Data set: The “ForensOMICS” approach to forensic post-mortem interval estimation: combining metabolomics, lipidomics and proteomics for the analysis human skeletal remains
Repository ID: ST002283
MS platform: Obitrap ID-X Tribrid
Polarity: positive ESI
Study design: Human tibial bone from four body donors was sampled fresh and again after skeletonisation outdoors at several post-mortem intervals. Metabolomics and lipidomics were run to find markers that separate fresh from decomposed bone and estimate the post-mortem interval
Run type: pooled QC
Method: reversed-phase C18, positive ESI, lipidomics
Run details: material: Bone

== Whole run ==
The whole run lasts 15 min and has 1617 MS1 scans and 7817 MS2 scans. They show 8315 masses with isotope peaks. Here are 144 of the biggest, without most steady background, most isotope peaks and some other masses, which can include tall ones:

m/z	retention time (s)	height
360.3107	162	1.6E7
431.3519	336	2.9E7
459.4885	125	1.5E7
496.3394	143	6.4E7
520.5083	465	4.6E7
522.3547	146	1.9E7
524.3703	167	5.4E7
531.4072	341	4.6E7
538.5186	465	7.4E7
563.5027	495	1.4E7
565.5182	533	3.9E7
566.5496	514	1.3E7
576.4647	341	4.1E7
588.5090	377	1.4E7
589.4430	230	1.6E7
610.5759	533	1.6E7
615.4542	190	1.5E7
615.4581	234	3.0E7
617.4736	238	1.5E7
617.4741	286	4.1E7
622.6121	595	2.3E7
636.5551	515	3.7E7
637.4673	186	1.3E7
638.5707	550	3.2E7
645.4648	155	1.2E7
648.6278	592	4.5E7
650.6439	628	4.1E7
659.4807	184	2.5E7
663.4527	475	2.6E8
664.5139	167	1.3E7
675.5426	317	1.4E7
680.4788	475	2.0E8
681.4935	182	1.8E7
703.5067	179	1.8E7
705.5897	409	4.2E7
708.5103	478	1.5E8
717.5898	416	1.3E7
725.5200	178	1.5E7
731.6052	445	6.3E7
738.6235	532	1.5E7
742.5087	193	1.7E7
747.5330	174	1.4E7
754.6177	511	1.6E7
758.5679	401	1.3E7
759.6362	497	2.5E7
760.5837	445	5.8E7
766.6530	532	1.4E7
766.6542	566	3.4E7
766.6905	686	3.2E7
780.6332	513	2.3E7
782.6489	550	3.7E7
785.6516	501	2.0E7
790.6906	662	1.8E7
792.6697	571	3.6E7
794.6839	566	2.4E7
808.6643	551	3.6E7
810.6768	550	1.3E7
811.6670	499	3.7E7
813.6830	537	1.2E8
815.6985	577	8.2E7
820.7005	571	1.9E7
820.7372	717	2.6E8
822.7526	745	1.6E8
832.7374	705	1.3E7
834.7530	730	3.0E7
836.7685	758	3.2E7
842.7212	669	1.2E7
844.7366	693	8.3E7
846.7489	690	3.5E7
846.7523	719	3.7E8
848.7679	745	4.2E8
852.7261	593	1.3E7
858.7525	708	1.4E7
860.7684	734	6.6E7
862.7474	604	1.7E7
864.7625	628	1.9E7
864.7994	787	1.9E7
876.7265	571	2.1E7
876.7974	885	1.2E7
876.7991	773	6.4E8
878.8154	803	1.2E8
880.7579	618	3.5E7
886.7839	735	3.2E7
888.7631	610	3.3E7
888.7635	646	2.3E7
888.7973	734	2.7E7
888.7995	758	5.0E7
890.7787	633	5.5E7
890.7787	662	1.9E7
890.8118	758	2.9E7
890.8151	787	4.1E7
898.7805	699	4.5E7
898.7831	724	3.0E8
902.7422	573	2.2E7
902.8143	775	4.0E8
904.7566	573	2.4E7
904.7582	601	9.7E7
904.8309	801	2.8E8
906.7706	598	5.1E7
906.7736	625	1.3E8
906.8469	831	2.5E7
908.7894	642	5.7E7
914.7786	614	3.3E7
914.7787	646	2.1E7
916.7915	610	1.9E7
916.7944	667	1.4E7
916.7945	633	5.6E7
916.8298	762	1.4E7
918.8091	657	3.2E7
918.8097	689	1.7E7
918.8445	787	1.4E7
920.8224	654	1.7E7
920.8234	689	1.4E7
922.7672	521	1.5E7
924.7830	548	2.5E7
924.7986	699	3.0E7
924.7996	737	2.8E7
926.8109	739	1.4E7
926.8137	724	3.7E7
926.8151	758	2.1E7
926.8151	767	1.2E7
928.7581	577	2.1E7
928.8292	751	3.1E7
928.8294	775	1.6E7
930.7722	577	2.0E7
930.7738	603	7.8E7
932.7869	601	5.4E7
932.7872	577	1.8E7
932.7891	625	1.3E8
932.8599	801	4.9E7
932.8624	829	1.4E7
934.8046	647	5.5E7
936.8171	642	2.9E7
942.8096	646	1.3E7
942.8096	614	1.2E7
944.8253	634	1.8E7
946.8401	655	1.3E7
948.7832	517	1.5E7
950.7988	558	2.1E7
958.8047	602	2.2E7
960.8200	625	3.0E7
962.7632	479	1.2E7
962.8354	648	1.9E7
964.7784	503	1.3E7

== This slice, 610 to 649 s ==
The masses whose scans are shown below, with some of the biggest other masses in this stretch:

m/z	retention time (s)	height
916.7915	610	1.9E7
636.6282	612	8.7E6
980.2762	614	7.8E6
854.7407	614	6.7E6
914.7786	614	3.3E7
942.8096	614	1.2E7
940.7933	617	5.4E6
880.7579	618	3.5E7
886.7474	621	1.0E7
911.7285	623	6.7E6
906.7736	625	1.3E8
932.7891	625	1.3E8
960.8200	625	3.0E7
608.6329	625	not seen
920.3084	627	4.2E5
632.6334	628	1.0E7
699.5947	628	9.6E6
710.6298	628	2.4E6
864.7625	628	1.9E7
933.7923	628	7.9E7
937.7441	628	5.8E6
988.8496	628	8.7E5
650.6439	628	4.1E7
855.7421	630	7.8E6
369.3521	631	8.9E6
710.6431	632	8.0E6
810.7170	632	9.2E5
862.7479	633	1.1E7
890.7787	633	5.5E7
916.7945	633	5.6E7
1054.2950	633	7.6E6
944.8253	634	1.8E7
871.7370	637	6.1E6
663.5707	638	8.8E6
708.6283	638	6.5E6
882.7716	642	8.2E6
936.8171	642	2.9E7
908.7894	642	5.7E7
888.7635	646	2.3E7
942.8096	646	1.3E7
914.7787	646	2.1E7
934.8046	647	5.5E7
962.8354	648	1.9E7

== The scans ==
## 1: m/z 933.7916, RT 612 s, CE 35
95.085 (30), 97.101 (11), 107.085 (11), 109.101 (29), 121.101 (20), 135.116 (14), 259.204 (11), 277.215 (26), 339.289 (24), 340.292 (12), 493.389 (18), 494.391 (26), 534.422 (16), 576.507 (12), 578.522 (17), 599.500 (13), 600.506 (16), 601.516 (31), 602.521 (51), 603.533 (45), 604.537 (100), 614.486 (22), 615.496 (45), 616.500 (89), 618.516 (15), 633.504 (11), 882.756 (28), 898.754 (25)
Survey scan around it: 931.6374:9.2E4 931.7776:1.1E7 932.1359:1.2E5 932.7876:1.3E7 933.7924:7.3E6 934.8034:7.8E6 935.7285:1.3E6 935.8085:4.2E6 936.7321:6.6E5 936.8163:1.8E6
Ion formula C57H106NO8+; adduct and structure open. The selected precursor is its M+1 isotope peak.

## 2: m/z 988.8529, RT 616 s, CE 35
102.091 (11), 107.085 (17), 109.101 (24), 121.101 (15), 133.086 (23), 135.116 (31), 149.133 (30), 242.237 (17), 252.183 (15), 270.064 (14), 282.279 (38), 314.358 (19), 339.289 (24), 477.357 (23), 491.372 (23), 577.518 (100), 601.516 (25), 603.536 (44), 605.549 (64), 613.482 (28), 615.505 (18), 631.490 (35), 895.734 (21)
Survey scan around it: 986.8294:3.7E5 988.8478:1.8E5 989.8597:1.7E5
By mass alone: 149.133 C11H17+, 135.116 C10H15+, 133.086 C6H13O3+, 121.101 C9H13+, 109.101 C8H13+, 107.085 C8H11+, 102.091 C5H12NO+. Often a marker: 133.086 (polyethylene glycol unit); isomers are possible.

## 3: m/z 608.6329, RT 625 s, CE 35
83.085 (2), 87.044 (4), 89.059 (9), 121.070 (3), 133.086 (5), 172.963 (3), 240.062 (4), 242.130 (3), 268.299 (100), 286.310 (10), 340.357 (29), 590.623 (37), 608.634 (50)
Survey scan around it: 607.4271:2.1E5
Likely formula C40H81NO2 ([M+H]+, ion C40H82NO2+). (p = 0.98). Class: Fatty Acyls.
Assigned peaks:
- 608.634 = C40H82NO2+ precursor
- 590.623 = C40H80NO+ (H2O lost)
- 340.357 = C22H46NO+
- 286.310 = C18H40NO+
- 268.299 = C18H38N+

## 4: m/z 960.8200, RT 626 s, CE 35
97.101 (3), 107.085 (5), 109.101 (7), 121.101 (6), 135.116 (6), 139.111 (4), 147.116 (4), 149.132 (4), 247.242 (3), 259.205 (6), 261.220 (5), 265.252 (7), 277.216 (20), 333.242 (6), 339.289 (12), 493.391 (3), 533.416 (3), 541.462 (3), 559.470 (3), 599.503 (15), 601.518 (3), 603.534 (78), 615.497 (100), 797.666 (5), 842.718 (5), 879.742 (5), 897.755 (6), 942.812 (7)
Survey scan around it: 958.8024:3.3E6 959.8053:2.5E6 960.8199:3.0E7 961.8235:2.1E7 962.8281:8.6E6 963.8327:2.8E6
Tentative composition C59H110NO8+.
Assigned peaks:
- 942.812 = C59H108NO7+ (H2O lost)
- 879.742 = C57H99O6+
- 842.718 = C53H96NO6+ (C6H14O2 lost)
- 615.497 = C39H67O5+
- 603.534 = C39H71O4+
- 599.503 = C39H67O4+
- 339.289 = C21H39O3+
- 333.242 = C21H33O3+
- 277.216 = C18H29O2+
- 265.252 = C18H33O+
- 261.220 = C18H29O+
- 259.205 = C18H27O+
- 149.132 = C11H17+
- 147.116 = C11H15+
- 139.111 = C9H15O+
- 135.116 = C10H15+
- 121.101 = C9H13+
- 109.101 = C8H13+
- 107.085 = C8H11+

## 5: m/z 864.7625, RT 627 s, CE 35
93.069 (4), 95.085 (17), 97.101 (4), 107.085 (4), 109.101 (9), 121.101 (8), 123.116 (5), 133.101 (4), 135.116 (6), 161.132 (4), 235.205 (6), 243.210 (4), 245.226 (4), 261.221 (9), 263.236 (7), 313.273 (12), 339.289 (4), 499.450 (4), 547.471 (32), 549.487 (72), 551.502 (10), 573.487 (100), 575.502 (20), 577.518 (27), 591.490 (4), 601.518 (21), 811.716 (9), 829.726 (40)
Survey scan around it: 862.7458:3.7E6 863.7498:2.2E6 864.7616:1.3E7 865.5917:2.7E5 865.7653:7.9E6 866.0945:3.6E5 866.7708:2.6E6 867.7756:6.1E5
Ion formula C53H102NO7+; adduct and structure open. (p = 0.96). Class: Glycerolipids.
Assigned peaks:
- 829.726 = C53H97O6+ (H2O + NH3 lost)
- 811.716 = C53H95O5+ (2 H2O + NH3 lost)
- 577.518 = C37H69O4+
- 575.502 = C37H67O4+
- 551.502 = C35H67O4+
- 549.487 = C35H65O4+
- 547.471 = C35H63O4+
- 313.273 = C19H37O3+
- 263.236 = C18H31O+
- 261.221 = C18H29O+
- 245.226 = C18H29+
- 243.210 = C18H27+
- 235.205 = C16H27O+
- 135.116 = C10H15+
- 123.116 = C9H15+
- 121.101 = C9H13+
- 109.101 = C8H13+
- 97.101 = C7H13+
- 95.085 = C7H11+
- 93.069 = C7H9+

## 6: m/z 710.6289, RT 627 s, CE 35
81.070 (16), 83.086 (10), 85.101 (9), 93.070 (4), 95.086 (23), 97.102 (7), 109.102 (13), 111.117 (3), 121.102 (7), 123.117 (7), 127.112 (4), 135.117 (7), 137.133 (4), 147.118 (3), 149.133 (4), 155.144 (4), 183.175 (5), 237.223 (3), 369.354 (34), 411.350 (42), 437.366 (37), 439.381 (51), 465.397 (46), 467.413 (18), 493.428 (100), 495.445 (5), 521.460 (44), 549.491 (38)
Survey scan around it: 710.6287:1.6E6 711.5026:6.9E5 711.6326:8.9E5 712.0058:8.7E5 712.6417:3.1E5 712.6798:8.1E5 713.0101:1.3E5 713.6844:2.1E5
Ion formula C43H84NO6+; adduct and structure open. This scan alone may not settle the call.

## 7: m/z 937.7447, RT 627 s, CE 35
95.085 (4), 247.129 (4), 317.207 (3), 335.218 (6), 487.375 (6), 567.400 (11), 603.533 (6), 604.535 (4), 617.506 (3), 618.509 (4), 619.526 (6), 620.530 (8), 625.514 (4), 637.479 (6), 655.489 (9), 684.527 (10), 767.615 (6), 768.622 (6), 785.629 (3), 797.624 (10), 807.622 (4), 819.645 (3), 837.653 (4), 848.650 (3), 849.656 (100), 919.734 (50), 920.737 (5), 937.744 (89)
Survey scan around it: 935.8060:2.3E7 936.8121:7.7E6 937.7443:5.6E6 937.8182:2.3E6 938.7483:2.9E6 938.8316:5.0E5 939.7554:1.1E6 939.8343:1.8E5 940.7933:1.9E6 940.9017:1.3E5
Tentative composition C57H102NaO8+.
Assigned peaks:
- 937.744 = C57H102NaO8+ precursor
- 919.734 = C57H100NaO7+ (H2O lost)
- 849.656 = C52H90NaO7+ (C5H12O lost)
- 637.479 = C39H66NaO5+
- 625.514 = C39H70NaO4+
- 603.533 = C39H71O4+
- 567.400 = C34H56NaO5+
- 335.218 = C18H32NaO4+
- 247.129 = C13H20NaO3+

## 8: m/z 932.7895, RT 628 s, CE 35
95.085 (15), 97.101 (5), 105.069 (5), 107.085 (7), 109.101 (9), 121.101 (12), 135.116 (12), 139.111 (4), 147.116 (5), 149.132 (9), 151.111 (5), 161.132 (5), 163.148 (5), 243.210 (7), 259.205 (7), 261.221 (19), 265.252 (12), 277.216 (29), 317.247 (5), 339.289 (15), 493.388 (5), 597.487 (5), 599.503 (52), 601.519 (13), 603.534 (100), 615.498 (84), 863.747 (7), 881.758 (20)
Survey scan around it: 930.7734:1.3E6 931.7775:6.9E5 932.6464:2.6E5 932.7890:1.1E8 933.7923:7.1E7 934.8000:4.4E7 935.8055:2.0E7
Likely formula C57H102O8 ([M+NH4]+, ion C57H106NO8+). (p = 0.97). Class: Glycerolipids.
Assigned peaks:
- 615.498 = C39H67O5+
- 603.534 = C39H71O4+
- 601.519 = C39H69O4+
- 599.503 = C39H67O4+
- 493.388 = C30H53O5+
- 339.289 = C21H39O3+
- 317.247 = C21H33O2+
- 277.216 = C18H29O2+
- 265.252 = C18H33O+
- 261.221 = C18H29O+
- 259.205 = C18H27O+
- 243.210 = C18H27+
- 163.148 = C12H19+
- 161.132 = C12H17+
- 151.111 = C10H15O+
- 149.132 = C11H17+
- 147.116 = C11H15+
- 139.111 = C9H15O+
- 135.116 = C10H15+
- 121.101 = C9H13+
- 109.101 = C8H13+
- 107.085 = C8H11+
- 105.069 = C8H9+
- 97.101 = C7H13+
- 95.085 = C7H11+

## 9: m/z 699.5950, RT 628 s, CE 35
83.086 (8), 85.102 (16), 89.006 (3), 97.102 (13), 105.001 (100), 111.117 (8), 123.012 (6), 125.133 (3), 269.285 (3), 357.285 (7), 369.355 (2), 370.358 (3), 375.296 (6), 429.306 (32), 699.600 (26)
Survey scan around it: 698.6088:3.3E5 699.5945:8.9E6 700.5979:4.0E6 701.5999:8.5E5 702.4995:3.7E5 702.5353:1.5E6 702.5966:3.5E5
By mass alone: 85.102 C6H13+, 83.086 C6H11+.

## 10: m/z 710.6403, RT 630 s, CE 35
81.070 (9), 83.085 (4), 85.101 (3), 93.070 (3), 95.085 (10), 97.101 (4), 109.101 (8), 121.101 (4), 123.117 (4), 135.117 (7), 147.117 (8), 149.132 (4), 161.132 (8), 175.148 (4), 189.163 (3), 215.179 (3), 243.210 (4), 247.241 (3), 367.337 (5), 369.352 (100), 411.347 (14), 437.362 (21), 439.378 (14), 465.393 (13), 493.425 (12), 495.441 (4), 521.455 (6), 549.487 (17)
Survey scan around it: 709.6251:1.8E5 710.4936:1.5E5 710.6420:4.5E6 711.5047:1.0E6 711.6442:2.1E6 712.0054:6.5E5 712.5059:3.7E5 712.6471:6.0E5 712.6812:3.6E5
Tentative composition C47H84NO3+. This scan alone may not settle the call. (p = 0.78).
Assigned peaks:
- 549.487 = C38H63NO+•
- 493.425 = C34H55NO+•
- 465.393 = C32H51NO+•
- 439.378 = C30H49NO+•
- 437.362 = C30H47NO+•
- 411.347 = C28H45NO+•
- 369.352 = C27H45+
- 175.148 = C13H19+
- 161.132 = C12H17+
- 149.132 = C11H17+
- 147.117 = C11H15+
- 135.117 = C10H15+
- 121.101 = C9H13+
- 109.101 = C8H13+
- 97.101 = C7H13+
- 95.085 = C7H11+
- 83.085 = C6H11+
- 81.070 = C6H9+

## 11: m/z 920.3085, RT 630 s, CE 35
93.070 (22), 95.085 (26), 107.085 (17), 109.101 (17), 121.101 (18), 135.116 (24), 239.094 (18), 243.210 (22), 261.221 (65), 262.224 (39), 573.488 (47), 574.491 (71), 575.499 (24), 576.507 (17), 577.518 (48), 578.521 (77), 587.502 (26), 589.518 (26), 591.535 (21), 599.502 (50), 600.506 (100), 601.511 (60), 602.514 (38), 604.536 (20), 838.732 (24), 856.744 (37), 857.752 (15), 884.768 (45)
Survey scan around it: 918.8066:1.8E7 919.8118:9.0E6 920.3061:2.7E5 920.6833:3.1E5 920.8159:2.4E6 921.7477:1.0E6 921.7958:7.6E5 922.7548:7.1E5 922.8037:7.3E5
By mass alone: 135.116 C10H15+, 121.101 C9H13+, 109.101 C8H13+, 107.085 C8H11+, 95.085 C7H11+, 93.070 C7H9+. The spectrum may be mixed.

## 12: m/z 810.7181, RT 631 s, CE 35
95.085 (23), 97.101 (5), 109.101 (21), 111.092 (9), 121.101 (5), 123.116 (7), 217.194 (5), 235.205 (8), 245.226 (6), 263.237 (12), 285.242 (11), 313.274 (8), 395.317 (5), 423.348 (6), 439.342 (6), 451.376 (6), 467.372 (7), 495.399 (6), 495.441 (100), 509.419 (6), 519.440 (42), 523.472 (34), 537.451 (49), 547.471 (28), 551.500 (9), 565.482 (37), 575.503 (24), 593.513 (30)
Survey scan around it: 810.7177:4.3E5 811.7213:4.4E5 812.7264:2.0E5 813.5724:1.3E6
Tentative composition C49H96NO7+.
Assigned peaks:
- 593.513 = C37H69O5+
- 565.482 = C35H65O5+
- 551.500 = C35H67O4+
- 537.451 = C33H61O5+
- 523.472 = C33H63O4+
- 509.419 = C31H57O5+
- 495.441 = C31H59O4+
- 467.372 = C28H51O5+
- 451.376 = C28H51O4+
- 439.342 = C26H47O5+
- 313.274 = C19H37O3+
- 285.242 = C17H33O3+
- 263.237 = C18H31O+
- 245.226 = C18H29+
- 235.205 = C16H27O+
- 217.194 = C16H25+
- 123.116 = C9H15+
- 121.101 = C9H13+
- 109.101 = C8H13+
- 97.101 = C7H13+
- 95.085 = C7H11+

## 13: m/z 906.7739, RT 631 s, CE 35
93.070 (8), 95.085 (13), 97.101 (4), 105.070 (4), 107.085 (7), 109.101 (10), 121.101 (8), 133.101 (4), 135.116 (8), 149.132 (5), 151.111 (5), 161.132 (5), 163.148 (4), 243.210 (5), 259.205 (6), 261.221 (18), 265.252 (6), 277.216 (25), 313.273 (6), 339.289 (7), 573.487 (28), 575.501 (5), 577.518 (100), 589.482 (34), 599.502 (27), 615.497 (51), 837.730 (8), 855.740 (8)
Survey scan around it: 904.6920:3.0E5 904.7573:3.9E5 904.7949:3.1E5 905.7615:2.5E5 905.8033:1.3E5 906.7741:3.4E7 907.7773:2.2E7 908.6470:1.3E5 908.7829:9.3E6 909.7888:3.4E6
Tentative: TG 52:3;O2 (C55H100O8, [M+NH4]+). Only the total of carbons and double bonds is known. (triacylglycerol).
Assigned peaks:
- 589.482 = C37H65O5+
- 577.518 = C37H69O4+
- 575.501 = C37H67O4+
- 573.487 = C37H65O4+
- 339.289 = C21H39O3+
- 313.273 = C19H37O3+
- 277.216 = C18H29O2+
- 265.252 = C18H33O+
- 261.221 = C18H29O+
- 243.210 = C18H27+
- 149.132 = C11H17+
- 135.116 = C10H15+
- 121.101 = C9H13+
- 109.101 = C8H13+
- 107.085 = C8H11+

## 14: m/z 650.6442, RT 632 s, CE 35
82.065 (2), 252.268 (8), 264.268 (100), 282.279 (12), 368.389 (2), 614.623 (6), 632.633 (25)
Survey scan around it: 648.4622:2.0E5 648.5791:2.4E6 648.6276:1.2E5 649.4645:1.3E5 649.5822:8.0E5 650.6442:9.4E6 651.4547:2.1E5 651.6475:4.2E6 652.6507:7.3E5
ceramide; Cer 18:1;O2/24:0; C42H83NO3; [M+H]+.
Assigned peaks:
- 632.633 = C42H82NO2+ (H2O lost)
- 614.623 = C42H80NO+ (2 H2O lost)
- 282.279 = C18H36NO+
- 264.268 = C18H34N+
- 252.268 = C17H34N+

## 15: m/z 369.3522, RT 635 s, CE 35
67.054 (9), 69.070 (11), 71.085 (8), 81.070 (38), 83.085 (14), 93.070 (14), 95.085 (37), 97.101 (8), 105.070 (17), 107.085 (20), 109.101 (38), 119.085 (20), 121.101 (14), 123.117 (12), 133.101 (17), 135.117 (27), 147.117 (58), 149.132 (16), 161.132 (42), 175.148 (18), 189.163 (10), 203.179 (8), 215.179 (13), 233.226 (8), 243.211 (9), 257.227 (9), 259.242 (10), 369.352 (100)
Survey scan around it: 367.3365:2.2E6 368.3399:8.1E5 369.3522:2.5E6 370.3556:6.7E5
Appears at about the same time as scan 10, whose fragments include this mass, so it may be a piece broken off in the ion source. Without that clue: Ion formula C27H45+; adduct and structure open. (p = 1.00). Class: Steroids and steroid derivatives.
Assigned peaks:
- 369.352 = C27H45+ precursor
- 259.242 = C19H31+ (C8H14 lost)
- 257.227 = C19H29+ (C8H16 lost)
- 243.211 = C18H27+ (C9H18 lost)
- 233.226 = C17H29+ (C10H16 lost)
- 215.179 = C16H23+ (C11H22 lost)
- 203.179 = C15H23+ (C12H22 lost)
- 189.163 = C14H21+ (C13H24 lost)
- 175.148 = C13H19+ (C14H26 lost)
- 161.132 = C12H17+
- 149.132 = C11H17+
- 147.117 = C11H15+
- 135.117 = C10H15+
- 133.101 = C10H13+
- 123.117 = C9H15+
- 121.101 = C9H13+
- 119.085 = C9H11+
- 109.101 = C8H13+
- 107.085 = C8H11+
- 105.070 = C8H9+
- 97.101 = C7H13+
- 95.085 = C7H11+
- 93.070 = C7H9+
- 83.085 = C6H11+
- 81.070 = C6H9+
- 71.085 = C5H11+
- 69.070 = C5H9+
- 67.054 = C5H7+

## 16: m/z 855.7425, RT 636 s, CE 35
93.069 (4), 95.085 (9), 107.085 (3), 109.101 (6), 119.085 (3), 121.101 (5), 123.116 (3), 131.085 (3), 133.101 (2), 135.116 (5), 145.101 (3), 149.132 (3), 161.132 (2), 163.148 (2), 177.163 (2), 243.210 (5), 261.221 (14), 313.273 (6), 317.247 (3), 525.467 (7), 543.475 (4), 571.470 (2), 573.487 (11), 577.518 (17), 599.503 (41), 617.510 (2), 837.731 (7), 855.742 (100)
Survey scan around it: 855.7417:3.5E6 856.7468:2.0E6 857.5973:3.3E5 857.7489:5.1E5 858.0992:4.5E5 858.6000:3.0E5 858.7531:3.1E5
Likely formula C55H98O6 ([M+H]+, ion C55H99O6+). (p = 0.96). Class: Glycerolipids.
Assigned peaks:
- 855.742 = C55H99O6+ precursor
- 837.731 = C55H97O5+ (H2O lost)
- 617.510 = C39H69O5+
- 599.503 = C39H67O4+
- 577.518 = C37H69O4+
- 573.487 = C37H65O4+
- 571.470 = C37H63O4+
- 543.475 = C36H63O3+
- 525.467 = C36H61O2+
- 317.247 = C21H33O2+
- 313.273 = C19H37O3+
- 261.221 = C18H29O+
- 243.210 = C18H27+
- 177.163 = C13H21+
- 163.148 = C12H19+
- 161.132 = C12H17+
- 149.132 = C11H17+
- 145.101 = C11H13+
- 135.116 = C10H15+
- 133.101 = C10H13+
- 131.085 = C10H11+
- 123.116 = C9H15+
- 121.101 = C9H13+
- 119.085 = C9H11+
- 109.101 = C8H13+
- 107.085 = C8H11+
- 95.085 = C7H11+
- 93.069 = C7H9+

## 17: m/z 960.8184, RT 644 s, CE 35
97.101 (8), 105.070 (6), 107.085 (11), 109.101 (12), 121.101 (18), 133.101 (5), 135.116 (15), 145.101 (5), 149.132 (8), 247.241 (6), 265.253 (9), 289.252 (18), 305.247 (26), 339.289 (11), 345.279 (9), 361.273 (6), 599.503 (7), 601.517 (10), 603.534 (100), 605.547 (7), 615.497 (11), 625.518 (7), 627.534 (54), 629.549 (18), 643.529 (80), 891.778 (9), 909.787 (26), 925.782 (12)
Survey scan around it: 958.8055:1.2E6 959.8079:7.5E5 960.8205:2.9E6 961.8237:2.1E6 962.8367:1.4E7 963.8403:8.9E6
Tentative composition C59H110NO8+.
Assigned peaks:
- 925.782 = C59H105O7+ (H2O + NH3 lost)
- 643.529 = C41H71O5+
- 629.549 = C41H73O4+
- 627.534 = C41H71O4+
- 615.497 = C39H67O5+
- 605.547 = C39H73O4+
- 603.534 = C39H71O4+
- 601.517 = C39H69O4+
- 599.503 = C39H67O4+
- 361.273 = C23H37O3+
- 345.279 = C23H37O2+
- 339.289 = C21H39O3+
- 305.247 = C20H33O2+
- 289.252 = C20H33O+
- 265.253 = C18H33O+
- 247.241 = C18H31+
- 149.132 = C11H17+
- 145.101 = C11H13+
- 135.116 = C10H15+
- 133.101 = C10H13+
- 121.101 = C9H13+
- 109.101 = C8H13+
- 107.085 = C8H11+
- 105.070 = C8H9+
- 97.101 = C7H13+

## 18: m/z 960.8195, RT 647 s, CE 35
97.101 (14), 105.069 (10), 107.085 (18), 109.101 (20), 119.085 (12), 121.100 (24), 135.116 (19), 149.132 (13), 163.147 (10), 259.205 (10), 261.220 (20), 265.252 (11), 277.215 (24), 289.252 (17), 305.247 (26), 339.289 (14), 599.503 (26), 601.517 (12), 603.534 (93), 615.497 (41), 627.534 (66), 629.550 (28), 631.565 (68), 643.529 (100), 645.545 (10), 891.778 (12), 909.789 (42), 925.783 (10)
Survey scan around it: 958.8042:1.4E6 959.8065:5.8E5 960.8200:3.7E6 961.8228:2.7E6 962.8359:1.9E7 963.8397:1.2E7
Tentative composition C59H110NO8+.
Assigned peaks:
- 925.783 = C59H105O7+ (H2O + NH3 lost)
- 645.545 = C41H73O5+
- 643.529 = C41H71O5+
- 631.565 = C41H75O4+
- 629.550 = C41H73O4+
- 627.534 = C41H71O4+
- 615.497 = C39H67O5+
- 603.534 = C39H71O4+
- 601.517 = C39H69O4+
- 599.503 = C39H67O4+
- 339.289 = C21H39O3+
- 305.247 = C20H33O2+
- 289.252 = C20H33O+
- 277.215 = C18H29O2+
- 265.252 = C18H33O+
- 261.220 = C18H29O+
- 259.205 = C18H27O+
- 163.147 = C12H19+
- 149.132 = C11H17+
- 135.116 = C10H15+
- 121.100 = C9H13+
- 119.085 = C9H11+
- 109.101 = C8H13+
- 107.085 = C8H11+
- 105.069 = C8H9+
- 97.101 = C7H13+

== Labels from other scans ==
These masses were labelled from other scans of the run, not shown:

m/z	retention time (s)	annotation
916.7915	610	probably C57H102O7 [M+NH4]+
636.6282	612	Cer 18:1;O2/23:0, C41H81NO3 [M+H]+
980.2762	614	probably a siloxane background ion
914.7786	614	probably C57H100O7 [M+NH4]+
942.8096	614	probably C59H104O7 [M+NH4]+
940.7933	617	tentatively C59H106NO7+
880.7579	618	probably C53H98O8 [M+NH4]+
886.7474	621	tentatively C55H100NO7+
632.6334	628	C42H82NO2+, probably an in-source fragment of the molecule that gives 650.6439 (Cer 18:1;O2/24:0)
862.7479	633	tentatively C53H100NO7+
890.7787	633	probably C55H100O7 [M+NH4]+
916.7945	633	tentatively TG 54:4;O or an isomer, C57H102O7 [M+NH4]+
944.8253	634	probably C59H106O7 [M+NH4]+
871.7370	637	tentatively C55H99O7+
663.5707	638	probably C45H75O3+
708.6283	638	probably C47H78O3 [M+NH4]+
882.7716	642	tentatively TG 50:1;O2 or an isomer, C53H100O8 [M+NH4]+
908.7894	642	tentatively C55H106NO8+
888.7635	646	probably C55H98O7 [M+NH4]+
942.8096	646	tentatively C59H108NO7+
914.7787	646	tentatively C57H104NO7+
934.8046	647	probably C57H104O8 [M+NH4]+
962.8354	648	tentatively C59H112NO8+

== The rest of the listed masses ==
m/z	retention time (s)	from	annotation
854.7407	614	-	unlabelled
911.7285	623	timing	probably [M+Na]+ of the molecule that gives 906.7736 (tentatively TG 52:3;O2 or an isomer)
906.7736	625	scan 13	tentatively TG 52:3;O2 or an isomer, C55H100O8 [M+NH4]+
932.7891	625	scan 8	probably C57H102O8 [M+NH4]+
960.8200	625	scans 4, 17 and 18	tentatively C59H110NO8+
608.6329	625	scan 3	probably C40H81NO2 [M+H]+ (not in the survey scan, so doubtful)
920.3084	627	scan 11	unlabelled
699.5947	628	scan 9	unlabelled
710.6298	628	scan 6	probably C43H84NO6+
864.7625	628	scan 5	C53H102NO7+
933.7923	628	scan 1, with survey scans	probably an isotope peak of 932.7891
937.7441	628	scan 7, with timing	probably [M+Na]+ of the molecule that gives 932.7891 (C57H102O8)
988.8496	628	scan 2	unlabelled
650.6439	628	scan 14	Cer 18:1;O2/24:0, C42H83NO3 [M+H]+
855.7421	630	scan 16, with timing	probably [M+H-H2O]+ of the molecule that gives 890.7787 (C55H100O7)
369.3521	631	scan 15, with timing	C27H45+, probably an in-source fragment of the molecule that gives 710.6431 (tentatively C47H84NO3+)
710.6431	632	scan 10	tentatively C47H84NO3+
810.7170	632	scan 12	tentatively C49H96NO7+
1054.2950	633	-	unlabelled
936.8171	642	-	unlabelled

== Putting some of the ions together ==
- At 625 s, 2 masses probably come from one molecule, tentatively TG 52:3;O2 or an isomer (C55H100O8): 906.7736 [M+NH4]+ and 911.7285 [M+Na]+.
- At 625 s, 2 masses probably come from one molecule, C57H102O8: 932.7891 [M+NH4]+ and 937.7441 [M+Na]+.
- At 628 s, 2 masses probably come from one molecule, Cer 18:1;O2/24:0 (C42H83NO3): 650.6439 [M+H]+ and 632.6334 fragment.
- At 633 s, 2 masses probably come from one molecule, C55H100O7: 890.7787 [M+NH4]+ and 855.7421 [M+H-H2O]+.